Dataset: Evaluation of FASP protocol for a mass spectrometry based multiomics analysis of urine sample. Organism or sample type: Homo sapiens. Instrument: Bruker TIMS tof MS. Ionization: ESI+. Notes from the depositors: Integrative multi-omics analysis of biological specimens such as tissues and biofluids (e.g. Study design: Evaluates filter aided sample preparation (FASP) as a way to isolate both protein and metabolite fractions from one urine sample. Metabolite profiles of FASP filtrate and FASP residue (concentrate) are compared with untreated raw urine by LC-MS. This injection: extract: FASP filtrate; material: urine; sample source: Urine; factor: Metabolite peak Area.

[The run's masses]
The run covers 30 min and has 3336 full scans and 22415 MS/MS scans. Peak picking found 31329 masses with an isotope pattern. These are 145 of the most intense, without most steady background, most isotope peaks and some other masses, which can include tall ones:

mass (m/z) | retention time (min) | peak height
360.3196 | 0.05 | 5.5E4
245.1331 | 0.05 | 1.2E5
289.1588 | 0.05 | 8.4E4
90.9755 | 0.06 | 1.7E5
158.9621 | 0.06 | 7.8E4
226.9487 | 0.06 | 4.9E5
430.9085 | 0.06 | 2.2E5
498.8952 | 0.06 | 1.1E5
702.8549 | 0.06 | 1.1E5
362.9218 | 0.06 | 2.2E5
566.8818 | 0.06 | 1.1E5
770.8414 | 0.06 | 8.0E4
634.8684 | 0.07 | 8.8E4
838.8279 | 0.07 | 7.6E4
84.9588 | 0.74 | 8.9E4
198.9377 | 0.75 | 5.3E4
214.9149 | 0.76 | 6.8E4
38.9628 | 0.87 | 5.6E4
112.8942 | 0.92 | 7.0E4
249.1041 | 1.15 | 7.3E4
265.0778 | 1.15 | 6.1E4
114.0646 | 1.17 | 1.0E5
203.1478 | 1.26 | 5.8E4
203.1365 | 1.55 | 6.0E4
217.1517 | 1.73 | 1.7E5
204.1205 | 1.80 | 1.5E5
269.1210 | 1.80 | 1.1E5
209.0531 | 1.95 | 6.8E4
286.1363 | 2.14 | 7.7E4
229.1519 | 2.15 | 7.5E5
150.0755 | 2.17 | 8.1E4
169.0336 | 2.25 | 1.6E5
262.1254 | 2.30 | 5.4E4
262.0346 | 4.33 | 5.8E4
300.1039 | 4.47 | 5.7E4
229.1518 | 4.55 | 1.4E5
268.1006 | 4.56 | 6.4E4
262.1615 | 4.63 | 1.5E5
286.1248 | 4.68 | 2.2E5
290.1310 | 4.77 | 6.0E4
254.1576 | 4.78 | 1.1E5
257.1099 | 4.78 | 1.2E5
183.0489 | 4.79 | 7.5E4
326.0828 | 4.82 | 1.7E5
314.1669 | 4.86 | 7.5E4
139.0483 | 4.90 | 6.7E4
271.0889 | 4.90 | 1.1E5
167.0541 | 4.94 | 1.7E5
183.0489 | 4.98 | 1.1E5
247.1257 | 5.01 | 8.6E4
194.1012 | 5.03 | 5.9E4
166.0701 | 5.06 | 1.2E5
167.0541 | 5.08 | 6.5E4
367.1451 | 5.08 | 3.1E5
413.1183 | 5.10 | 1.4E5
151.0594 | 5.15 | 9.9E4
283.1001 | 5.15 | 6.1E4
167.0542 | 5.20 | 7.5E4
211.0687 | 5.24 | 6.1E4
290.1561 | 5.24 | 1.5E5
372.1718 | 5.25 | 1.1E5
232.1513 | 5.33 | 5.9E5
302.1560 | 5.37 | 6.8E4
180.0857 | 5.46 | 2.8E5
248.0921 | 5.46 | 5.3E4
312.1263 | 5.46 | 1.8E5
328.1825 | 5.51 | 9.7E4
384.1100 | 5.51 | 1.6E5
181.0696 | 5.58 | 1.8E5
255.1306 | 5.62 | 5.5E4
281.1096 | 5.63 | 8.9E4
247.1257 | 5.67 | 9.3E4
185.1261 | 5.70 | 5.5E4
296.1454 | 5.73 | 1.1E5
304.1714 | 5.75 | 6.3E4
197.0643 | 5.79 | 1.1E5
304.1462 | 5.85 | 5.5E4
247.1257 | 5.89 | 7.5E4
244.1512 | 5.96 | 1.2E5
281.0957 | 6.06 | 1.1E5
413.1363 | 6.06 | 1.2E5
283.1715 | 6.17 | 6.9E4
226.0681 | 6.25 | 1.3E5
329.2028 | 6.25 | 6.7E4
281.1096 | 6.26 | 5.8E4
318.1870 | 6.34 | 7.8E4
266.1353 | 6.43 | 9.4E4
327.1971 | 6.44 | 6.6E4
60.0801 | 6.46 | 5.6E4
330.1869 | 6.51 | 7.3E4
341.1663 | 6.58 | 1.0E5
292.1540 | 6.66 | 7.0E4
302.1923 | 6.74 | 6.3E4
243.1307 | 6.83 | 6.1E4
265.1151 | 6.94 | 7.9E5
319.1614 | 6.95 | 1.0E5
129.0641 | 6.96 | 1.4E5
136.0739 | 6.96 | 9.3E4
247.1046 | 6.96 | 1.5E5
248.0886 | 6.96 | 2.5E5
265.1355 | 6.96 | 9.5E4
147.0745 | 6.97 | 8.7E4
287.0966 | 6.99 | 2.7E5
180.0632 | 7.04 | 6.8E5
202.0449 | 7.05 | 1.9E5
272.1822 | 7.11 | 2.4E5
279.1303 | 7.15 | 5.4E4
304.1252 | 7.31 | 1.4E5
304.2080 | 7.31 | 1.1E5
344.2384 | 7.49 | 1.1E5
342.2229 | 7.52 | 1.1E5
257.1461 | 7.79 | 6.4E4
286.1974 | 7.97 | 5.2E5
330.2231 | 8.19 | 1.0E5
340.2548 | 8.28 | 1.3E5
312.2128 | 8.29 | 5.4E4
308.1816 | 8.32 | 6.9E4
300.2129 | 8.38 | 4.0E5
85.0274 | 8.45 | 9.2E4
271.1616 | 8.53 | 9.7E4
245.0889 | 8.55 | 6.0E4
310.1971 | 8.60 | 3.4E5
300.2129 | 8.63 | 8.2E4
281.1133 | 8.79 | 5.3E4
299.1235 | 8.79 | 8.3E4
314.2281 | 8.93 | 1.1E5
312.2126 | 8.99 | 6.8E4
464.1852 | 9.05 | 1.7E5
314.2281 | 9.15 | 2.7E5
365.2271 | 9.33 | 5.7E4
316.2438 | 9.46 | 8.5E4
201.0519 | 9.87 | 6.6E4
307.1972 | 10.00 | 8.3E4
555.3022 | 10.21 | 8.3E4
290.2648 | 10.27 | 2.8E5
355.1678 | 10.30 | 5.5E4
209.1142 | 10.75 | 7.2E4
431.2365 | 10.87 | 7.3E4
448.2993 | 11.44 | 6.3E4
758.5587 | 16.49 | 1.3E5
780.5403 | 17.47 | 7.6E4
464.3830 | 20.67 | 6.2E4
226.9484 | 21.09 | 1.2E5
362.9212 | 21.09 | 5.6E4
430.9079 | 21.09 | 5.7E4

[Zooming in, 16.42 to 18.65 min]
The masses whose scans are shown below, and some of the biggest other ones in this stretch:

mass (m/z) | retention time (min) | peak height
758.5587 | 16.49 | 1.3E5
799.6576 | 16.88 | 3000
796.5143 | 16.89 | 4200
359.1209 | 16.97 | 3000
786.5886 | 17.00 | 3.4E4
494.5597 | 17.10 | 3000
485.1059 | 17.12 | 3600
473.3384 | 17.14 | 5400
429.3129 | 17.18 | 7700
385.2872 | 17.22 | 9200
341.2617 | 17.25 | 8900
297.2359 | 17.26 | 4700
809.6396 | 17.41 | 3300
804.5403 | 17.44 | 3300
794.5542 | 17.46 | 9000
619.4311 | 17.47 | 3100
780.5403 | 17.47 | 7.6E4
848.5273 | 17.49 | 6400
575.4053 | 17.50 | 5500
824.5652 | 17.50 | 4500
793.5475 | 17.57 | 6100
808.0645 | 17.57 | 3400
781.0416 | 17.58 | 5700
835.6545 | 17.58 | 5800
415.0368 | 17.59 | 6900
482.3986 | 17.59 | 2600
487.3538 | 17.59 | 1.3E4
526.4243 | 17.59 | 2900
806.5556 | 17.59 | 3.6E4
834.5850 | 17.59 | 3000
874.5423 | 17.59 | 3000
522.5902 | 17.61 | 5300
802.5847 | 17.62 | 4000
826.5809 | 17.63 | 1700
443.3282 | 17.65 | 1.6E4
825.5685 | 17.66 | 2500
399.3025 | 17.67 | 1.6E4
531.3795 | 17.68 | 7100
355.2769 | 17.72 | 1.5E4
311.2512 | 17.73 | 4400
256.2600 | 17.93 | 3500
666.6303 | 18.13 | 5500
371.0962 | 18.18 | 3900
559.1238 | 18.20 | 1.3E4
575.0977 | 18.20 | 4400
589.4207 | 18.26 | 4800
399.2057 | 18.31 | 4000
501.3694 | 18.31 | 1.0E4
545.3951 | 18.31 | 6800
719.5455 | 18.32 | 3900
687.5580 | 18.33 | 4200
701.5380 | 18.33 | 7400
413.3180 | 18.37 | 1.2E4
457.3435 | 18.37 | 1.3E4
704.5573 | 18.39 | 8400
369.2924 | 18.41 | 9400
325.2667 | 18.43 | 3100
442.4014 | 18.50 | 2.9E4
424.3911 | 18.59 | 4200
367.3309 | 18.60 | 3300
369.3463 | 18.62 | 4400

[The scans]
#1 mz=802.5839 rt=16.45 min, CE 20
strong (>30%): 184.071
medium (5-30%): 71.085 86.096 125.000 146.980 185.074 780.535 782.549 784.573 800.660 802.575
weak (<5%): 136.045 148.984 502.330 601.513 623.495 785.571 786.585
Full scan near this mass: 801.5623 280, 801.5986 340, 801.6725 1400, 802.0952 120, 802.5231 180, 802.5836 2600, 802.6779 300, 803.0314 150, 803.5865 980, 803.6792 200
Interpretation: C44H85NO9P+; most likely C44H84NO9P as [M+H]+. No structure assigned. Likely class: Glycerophospholipids.
Assigned peaks:
- 785.571 C44H82O9P+ (loss of NH3)
- 784.573 C44H83NO8P+ (loss of H2O)
- 601.513 C39H69O4+
- 184.071 C5H15NO4P+
- 125.000 C2H6O4P+
- 86.096 C5H12N+
- 71.085 C5H11+

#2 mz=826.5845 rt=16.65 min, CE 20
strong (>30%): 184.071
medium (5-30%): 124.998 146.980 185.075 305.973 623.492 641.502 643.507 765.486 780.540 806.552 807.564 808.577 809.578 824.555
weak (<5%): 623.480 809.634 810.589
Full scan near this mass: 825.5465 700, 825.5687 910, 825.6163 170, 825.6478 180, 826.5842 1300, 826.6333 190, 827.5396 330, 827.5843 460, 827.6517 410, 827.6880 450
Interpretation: Tentatively the lipid PC 38:4;O (C46H84NO9P, [M+H]+).
Assigned peaks:
- 808.577 C46H83NO8P+ (loss of H2O)
- 184.071 C5H15NO4P+
- 124.998 C2H6O4P+

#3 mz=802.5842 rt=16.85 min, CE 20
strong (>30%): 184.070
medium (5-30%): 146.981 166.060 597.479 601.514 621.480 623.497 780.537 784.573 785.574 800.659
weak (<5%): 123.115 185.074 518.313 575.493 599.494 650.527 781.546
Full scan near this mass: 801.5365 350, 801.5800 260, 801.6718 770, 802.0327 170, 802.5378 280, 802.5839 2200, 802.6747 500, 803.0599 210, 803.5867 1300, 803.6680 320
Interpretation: C44H85NO9P+; most likely C44H84NO9P as [M+H]+. No structure assigned. Likely class: Glycerophospholipids.
Assigned peaks:
- 784.573 C44H83NO8P+ (loss of H2O)
- 601.514 C39H69O4+
- 597.479 C32H70O7P+
- 184.070 C5H15NO4P+
- 166.060 C5H13NO3P+
- 123.115 C9H15+

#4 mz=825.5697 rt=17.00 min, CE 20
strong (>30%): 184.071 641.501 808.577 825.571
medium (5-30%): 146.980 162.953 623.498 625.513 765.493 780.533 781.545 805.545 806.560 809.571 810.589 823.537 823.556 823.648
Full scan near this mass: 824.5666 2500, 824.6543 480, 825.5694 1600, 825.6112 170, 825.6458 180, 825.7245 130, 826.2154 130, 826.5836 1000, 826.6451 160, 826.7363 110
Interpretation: Best ion formula, uncertain: C45H82N2O9P+.
Assigned peaks:
- 825.571 C45H82N2O9P+ (precursor)
- 781.545 C43H78N2O8P+ (loss of C2H4O)
- 184.071 C5H15NO4P+
- 162.953 C2N2O5P+

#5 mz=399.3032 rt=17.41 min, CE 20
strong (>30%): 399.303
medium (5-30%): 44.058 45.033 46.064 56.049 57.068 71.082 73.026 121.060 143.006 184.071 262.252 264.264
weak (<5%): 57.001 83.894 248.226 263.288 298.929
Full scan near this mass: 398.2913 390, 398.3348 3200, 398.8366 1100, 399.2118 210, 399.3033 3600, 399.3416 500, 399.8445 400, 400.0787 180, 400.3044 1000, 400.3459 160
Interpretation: Low-mass fragments fit 57.068 C4H9+, 56.049 C3H6N+, 46.064 C2H8N+, 45.033 C2H5O+.

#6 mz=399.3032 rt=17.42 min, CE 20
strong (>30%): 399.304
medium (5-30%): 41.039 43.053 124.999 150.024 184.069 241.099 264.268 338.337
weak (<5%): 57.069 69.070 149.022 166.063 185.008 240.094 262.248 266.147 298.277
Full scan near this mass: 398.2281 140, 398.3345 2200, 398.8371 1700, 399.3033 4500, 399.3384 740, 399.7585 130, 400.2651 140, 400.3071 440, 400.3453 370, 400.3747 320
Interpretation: Low-mass fragments fit 69.070 C5H9+, 57.069 C4H9+, 43.053 C3H7+, 41.039 C3H5+.

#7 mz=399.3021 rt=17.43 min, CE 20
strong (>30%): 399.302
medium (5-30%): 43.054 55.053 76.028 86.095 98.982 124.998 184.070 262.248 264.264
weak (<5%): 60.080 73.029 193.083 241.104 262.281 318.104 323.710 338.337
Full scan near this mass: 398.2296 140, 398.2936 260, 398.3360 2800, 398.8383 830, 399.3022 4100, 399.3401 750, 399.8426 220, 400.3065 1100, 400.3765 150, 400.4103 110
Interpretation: Low-mass fragments fit 86.095 C5H12N+, 73.029 C3H5O2+, 60.080 C3H10N+, 55.053 C4H7+, 43.054 C3H7+. Often a marker: 86.095 (leucine or isoleucine immonium); isomers are possible.

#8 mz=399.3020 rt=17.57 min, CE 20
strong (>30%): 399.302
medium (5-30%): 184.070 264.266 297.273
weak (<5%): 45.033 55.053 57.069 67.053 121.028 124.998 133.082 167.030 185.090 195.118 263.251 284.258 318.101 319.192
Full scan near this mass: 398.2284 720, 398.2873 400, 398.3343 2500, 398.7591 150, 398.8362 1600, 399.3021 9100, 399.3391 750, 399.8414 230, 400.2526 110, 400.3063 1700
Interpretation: Low-mass fragments fit 57.069 C4H9+, 55.053 C4H7+, 45.033 C2H5O+.

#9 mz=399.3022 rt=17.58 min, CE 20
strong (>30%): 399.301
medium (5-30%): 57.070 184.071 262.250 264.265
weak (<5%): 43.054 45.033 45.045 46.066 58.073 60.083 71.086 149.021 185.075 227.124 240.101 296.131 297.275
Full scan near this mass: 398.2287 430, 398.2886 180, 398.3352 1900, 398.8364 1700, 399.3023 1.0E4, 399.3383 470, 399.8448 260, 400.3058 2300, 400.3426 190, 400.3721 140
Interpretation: Low-mass fragments fit 71.086 C5H11+, 57.070 C4H9+, 46.066 C2H8N+, 45.033 C2H5O+, 43.054 C3H7+.

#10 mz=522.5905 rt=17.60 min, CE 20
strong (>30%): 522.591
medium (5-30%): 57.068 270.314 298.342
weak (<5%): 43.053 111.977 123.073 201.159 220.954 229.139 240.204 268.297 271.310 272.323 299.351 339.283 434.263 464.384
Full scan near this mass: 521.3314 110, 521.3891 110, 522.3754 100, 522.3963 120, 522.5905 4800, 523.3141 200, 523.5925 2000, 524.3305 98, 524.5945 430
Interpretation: Best ion formula, uncertain: C36H76N+. A better scan would help confirm this.
Chance of each structure for C36H76N [M]+:
- hexadecyl-dimethyl-octadecylazanium, CCCCCCCCCCCCCCCCCC[N+](C)(C)CCCCCCCCCCCCCCCC (10%)
- hexadecan-2-yl-dimethyl-octadecylazanium, CCCCCCCCCCCCCCCCCC[N+](C)(C)C(C)CCCCCCCCCCCCCC (3%)
- hexadecyl-dimethyl-octadecan-2-ylazanium, CCCCCCCCCCCCCCCCC(C)[N+](C)(C)CCCCCCCCCCCCCCCC (3%)
- not listed (84%)
Assigned peaks:
- 522.591 C36H76N+ (precursor)
- 298.342 C20H44N+
- 270.314 C18H40N+
- 268.297 C18H38N+
- 57.068 C4H9+
- 43.053 C3H7+

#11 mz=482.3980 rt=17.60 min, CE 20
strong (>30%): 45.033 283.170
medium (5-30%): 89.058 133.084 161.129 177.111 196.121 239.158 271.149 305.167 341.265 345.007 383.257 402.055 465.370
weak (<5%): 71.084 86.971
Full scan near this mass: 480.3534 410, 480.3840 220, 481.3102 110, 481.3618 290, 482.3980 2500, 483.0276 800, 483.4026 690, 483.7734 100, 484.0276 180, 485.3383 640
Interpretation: Best ion formula, uncertain: C25H56NO7+. This spectrum alone may not be enough to confirm it.
Chance of each structure for C25H52O7 [M+NH4]+:
- CCCCCCCCCCCCCOCCOCCOCCOCCOCCOCCO (14%)
- CCCCCCCCCCCC(C)OCCOCCOCCOCCOCCOCCO (in silico) (5%)
- not listed (81%)
Assigned peaks:
- 283.170 C12H27O7+ (loss of C13H29N)
- 45.033 C2H5O+

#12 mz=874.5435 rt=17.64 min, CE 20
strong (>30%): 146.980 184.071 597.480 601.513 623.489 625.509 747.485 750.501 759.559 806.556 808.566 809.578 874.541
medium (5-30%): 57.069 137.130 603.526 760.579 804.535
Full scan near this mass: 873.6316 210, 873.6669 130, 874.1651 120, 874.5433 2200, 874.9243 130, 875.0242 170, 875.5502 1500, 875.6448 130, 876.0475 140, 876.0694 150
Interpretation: Low-mass fragments fit 57.069 C4H9+.

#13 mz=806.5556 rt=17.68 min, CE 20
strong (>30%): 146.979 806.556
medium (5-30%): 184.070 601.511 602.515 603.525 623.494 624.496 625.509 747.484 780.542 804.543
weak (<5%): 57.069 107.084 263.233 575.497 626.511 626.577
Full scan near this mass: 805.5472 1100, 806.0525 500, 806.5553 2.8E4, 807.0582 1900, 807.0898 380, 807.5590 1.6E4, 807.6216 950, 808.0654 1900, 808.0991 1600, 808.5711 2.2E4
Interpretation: Mass differences fit C3H9N to 747.484. Low-mass fragments fit 57.069 C4H9+.

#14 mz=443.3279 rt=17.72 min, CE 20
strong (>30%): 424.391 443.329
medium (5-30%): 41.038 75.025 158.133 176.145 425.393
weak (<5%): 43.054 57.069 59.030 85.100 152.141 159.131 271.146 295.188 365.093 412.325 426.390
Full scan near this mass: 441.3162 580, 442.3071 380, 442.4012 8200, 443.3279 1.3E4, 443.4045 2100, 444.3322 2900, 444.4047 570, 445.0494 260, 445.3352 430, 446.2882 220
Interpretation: Low-mass fragments fit 85.100 C6H13+, 57.069 C4H9+, 43.054 C3H7+, 41.038 C3H5+.

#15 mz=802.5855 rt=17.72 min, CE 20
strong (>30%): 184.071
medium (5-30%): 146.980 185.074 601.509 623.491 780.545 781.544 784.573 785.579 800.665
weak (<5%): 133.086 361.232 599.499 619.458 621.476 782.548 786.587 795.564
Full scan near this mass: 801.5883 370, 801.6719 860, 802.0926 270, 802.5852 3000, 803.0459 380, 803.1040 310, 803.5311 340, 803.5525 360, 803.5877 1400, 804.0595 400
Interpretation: C44H85NO9P+; most likely C44H84NO9P as [M+H]+. No structure assigned.
Assigned peaks:
- 784.573 C44H83NO8P+ (loss of H2O)
- 601.509 C39H69O4+
- 184.071 C5H15NO4P+

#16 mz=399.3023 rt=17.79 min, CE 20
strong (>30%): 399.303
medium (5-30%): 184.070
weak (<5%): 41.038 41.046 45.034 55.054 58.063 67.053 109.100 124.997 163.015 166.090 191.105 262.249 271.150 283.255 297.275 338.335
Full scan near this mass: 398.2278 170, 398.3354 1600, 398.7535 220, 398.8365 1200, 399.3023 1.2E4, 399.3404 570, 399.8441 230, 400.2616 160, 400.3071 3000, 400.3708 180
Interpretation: Low-mass fragments fit 58.063 C3H8N+, 55.054 C4H7+, 45.034 C2H5O+, 41.038 C3H5+.

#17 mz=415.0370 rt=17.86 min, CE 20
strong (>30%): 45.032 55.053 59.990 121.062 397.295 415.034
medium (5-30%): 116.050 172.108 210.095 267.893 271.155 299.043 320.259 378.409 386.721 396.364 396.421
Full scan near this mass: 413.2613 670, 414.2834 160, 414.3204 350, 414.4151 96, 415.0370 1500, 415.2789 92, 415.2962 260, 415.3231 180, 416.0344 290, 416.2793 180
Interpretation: Tentative formulas, best first: C14H17N4O5P2S+, score 0.21. Low-mass fragments fit 55.053 C4H7+, 45.032 C2H5O+. The spectrum may be mixed.

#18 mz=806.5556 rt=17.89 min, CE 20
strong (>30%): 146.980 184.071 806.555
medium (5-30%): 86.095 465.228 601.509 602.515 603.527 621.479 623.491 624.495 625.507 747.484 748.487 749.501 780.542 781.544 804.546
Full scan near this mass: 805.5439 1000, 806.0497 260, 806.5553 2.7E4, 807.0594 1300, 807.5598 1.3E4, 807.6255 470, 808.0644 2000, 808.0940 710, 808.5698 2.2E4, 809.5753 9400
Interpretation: Mass differences fit C3H9N to 747.484. Low-mass fragments fit 86.095 C5H12N+.

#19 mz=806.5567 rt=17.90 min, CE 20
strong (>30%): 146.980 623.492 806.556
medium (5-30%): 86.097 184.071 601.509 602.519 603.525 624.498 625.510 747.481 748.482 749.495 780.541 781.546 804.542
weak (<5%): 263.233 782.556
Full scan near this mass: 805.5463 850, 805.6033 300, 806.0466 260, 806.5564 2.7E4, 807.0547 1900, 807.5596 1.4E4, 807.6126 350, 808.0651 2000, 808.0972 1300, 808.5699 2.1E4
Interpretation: Mass differences fit C3H9N to 747.481. Low-mass fragments fit 86.097 C5H12N+.

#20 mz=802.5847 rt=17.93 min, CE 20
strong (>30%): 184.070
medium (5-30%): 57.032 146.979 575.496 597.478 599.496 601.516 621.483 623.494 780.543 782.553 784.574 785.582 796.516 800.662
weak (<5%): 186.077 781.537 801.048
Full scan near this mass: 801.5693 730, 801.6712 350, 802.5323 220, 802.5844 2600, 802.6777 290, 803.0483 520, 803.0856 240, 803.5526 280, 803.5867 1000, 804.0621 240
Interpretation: Tentatively the lipid PC 36:2;O (C44H85NO9P, [M]+).
Assigned peaks:
- 784.574 C44H83NO8P+ (loss of H2O)
- 601.516 C39H69O4+
- 597.478 C32H70O7P+
- 184.070 C5H15NO4P+
- 57.032 C3H5O+

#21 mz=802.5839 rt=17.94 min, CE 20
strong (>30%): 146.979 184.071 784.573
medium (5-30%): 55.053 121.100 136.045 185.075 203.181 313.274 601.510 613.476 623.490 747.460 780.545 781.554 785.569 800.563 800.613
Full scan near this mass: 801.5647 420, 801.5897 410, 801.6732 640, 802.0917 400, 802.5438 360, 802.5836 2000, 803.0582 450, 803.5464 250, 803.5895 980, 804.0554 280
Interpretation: Mass differences fit H2O to 784.573. Low-mass fragments fit 55.053 C4H7+. The spectrum may be mixed.

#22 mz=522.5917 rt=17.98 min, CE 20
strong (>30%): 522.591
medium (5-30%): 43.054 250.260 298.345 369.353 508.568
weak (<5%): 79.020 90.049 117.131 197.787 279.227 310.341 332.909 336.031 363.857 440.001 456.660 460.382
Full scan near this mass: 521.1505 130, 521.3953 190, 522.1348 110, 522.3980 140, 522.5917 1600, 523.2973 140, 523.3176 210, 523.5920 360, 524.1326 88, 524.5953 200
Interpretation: Best ion formula, uncertain: C36H76N+. A better scan would help confirm this.

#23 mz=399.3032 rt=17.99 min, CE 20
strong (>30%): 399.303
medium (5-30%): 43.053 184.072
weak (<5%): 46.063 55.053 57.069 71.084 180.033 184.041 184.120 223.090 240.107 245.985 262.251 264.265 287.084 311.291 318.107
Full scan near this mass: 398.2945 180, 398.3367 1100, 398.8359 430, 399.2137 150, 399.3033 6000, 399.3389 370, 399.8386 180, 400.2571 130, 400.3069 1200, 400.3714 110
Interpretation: Low-mass fragments fit 71.084 C5H11+, 57.069 C4H9+, 55.053 C4H7+, 46.063 C2H8N+, 43.053 C3H7+.

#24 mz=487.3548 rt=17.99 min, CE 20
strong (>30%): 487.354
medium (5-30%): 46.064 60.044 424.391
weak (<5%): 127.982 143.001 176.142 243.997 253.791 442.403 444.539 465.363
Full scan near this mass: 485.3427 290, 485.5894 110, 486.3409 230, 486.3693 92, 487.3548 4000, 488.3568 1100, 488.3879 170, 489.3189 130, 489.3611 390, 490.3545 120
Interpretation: Low-mass fragments fit 60.044 C2H6NO+, 46.064 C2H8N+.

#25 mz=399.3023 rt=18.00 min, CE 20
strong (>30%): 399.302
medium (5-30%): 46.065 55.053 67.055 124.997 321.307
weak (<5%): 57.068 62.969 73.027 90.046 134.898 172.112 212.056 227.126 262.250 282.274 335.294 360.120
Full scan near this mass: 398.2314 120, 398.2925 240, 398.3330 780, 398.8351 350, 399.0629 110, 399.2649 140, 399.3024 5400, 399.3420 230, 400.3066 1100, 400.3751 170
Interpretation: Low-mass fragments fit 73.027 C3H5O2+, 67.055 C5H7+, 57.068 C4H9+, 55.053 C4H7+, 46.065 C2H8N+.

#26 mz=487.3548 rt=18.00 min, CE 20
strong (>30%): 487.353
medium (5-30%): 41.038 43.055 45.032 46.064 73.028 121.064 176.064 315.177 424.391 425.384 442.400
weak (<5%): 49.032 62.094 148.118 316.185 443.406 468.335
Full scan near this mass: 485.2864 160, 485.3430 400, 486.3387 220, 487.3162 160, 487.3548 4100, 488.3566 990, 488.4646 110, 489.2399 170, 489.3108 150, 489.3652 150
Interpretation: Low-mass fragments fit 73.028 C3H5O2+, 46.064 C2H8N+, 45.032 C2H5O+, 43.055 C3H7+, 41.038 C3H5+.

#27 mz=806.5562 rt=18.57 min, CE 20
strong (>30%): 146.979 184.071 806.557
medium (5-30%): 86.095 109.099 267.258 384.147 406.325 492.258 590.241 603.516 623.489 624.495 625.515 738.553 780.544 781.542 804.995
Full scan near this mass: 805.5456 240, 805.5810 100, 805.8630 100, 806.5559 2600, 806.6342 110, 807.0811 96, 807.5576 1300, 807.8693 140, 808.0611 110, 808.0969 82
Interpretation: Low-mass fragments fit 86.095 C5H12N+.

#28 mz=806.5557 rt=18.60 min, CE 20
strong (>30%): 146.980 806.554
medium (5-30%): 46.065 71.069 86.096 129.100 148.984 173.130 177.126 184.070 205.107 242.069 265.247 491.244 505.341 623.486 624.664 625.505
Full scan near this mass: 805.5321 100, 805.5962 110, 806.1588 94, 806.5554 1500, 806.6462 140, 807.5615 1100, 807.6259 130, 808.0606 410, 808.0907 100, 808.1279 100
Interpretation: Tentatively the lipid PC O-36:5;O (C44H80NO8P, [M+Na]+). The selected precursor is its M+2 isotope peak.

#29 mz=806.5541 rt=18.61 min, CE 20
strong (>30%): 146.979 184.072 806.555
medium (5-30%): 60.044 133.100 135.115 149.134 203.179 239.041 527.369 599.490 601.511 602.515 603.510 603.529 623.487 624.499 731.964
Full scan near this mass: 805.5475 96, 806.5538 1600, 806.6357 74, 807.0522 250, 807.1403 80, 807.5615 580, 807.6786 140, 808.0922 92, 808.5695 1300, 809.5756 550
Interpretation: Low-mass fragments fit 60.044 C2H6NO+.

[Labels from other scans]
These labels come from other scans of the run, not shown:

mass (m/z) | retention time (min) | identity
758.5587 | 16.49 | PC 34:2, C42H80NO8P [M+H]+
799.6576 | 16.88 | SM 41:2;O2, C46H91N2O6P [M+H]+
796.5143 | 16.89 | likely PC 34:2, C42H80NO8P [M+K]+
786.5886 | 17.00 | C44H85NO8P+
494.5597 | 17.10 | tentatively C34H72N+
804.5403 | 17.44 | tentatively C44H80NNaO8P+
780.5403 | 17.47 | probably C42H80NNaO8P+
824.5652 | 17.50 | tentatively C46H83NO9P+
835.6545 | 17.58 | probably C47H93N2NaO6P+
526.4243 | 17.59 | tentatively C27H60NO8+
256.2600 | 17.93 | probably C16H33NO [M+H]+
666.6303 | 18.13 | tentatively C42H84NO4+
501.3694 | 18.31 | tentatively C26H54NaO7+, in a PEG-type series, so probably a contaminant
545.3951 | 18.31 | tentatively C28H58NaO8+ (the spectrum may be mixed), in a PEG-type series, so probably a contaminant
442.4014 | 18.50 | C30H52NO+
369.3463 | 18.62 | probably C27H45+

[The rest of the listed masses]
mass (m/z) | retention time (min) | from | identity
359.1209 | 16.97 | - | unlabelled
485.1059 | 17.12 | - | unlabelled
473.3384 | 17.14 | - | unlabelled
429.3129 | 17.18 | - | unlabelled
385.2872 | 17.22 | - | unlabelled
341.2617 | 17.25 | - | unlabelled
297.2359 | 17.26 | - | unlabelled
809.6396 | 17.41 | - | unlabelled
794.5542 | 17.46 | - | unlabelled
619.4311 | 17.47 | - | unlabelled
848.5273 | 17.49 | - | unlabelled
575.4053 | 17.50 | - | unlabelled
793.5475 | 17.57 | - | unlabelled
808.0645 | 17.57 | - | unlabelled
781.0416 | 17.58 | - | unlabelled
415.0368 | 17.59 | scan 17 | unlabelled
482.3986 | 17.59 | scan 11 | tentatively C25H56NO7+
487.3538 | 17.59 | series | likely an ethoxylated polymer, in a series with steps of C2H4O
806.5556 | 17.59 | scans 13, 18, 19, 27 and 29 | unlabelled
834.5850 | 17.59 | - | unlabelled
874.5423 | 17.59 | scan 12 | unlabelled
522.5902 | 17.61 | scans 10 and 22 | tentatively C36H76N+
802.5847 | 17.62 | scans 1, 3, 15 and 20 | tentatively PC 36:2;O, C44H85NO9P [M]+
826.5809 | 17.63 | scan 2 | tentatively PC 38:4;O, C46H84NO9P [M+H]+
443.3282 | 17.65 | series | likely an ethoxylated polymer, in a series with steps of C2H4O
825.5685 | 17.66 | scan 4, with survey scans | probably an isotope peak of 824.5652, and not the ion that its scan alone suggests
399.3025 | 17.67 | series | likely an ethoxylated polymer, in a series with steps of C2H4O
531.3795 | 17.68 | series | likely an ethoxylated polymer, in a series with steps of C2H4O
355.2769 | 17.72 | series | likely an ethoxylated polymer, in a series with steps of C2H4O
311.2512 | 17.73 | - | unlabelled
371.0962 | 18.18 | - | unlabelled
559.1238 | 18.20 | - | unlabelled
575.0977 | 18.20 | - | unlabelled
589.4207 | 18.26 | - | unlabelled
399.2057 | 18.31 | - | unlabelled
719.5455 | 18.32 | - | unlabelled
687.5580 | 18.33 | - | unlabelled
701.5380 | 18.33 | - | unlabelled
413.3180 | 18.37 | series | likely an ethoxylated polymer, in a series with steps of C2H4O
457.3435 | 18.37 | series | likely an ethoxylated polymer, in a series with steps of C2H4O
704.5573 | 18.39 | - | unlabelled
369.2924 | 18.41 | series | likely an ethoxylated polymer, in a series with steps of C2H4O
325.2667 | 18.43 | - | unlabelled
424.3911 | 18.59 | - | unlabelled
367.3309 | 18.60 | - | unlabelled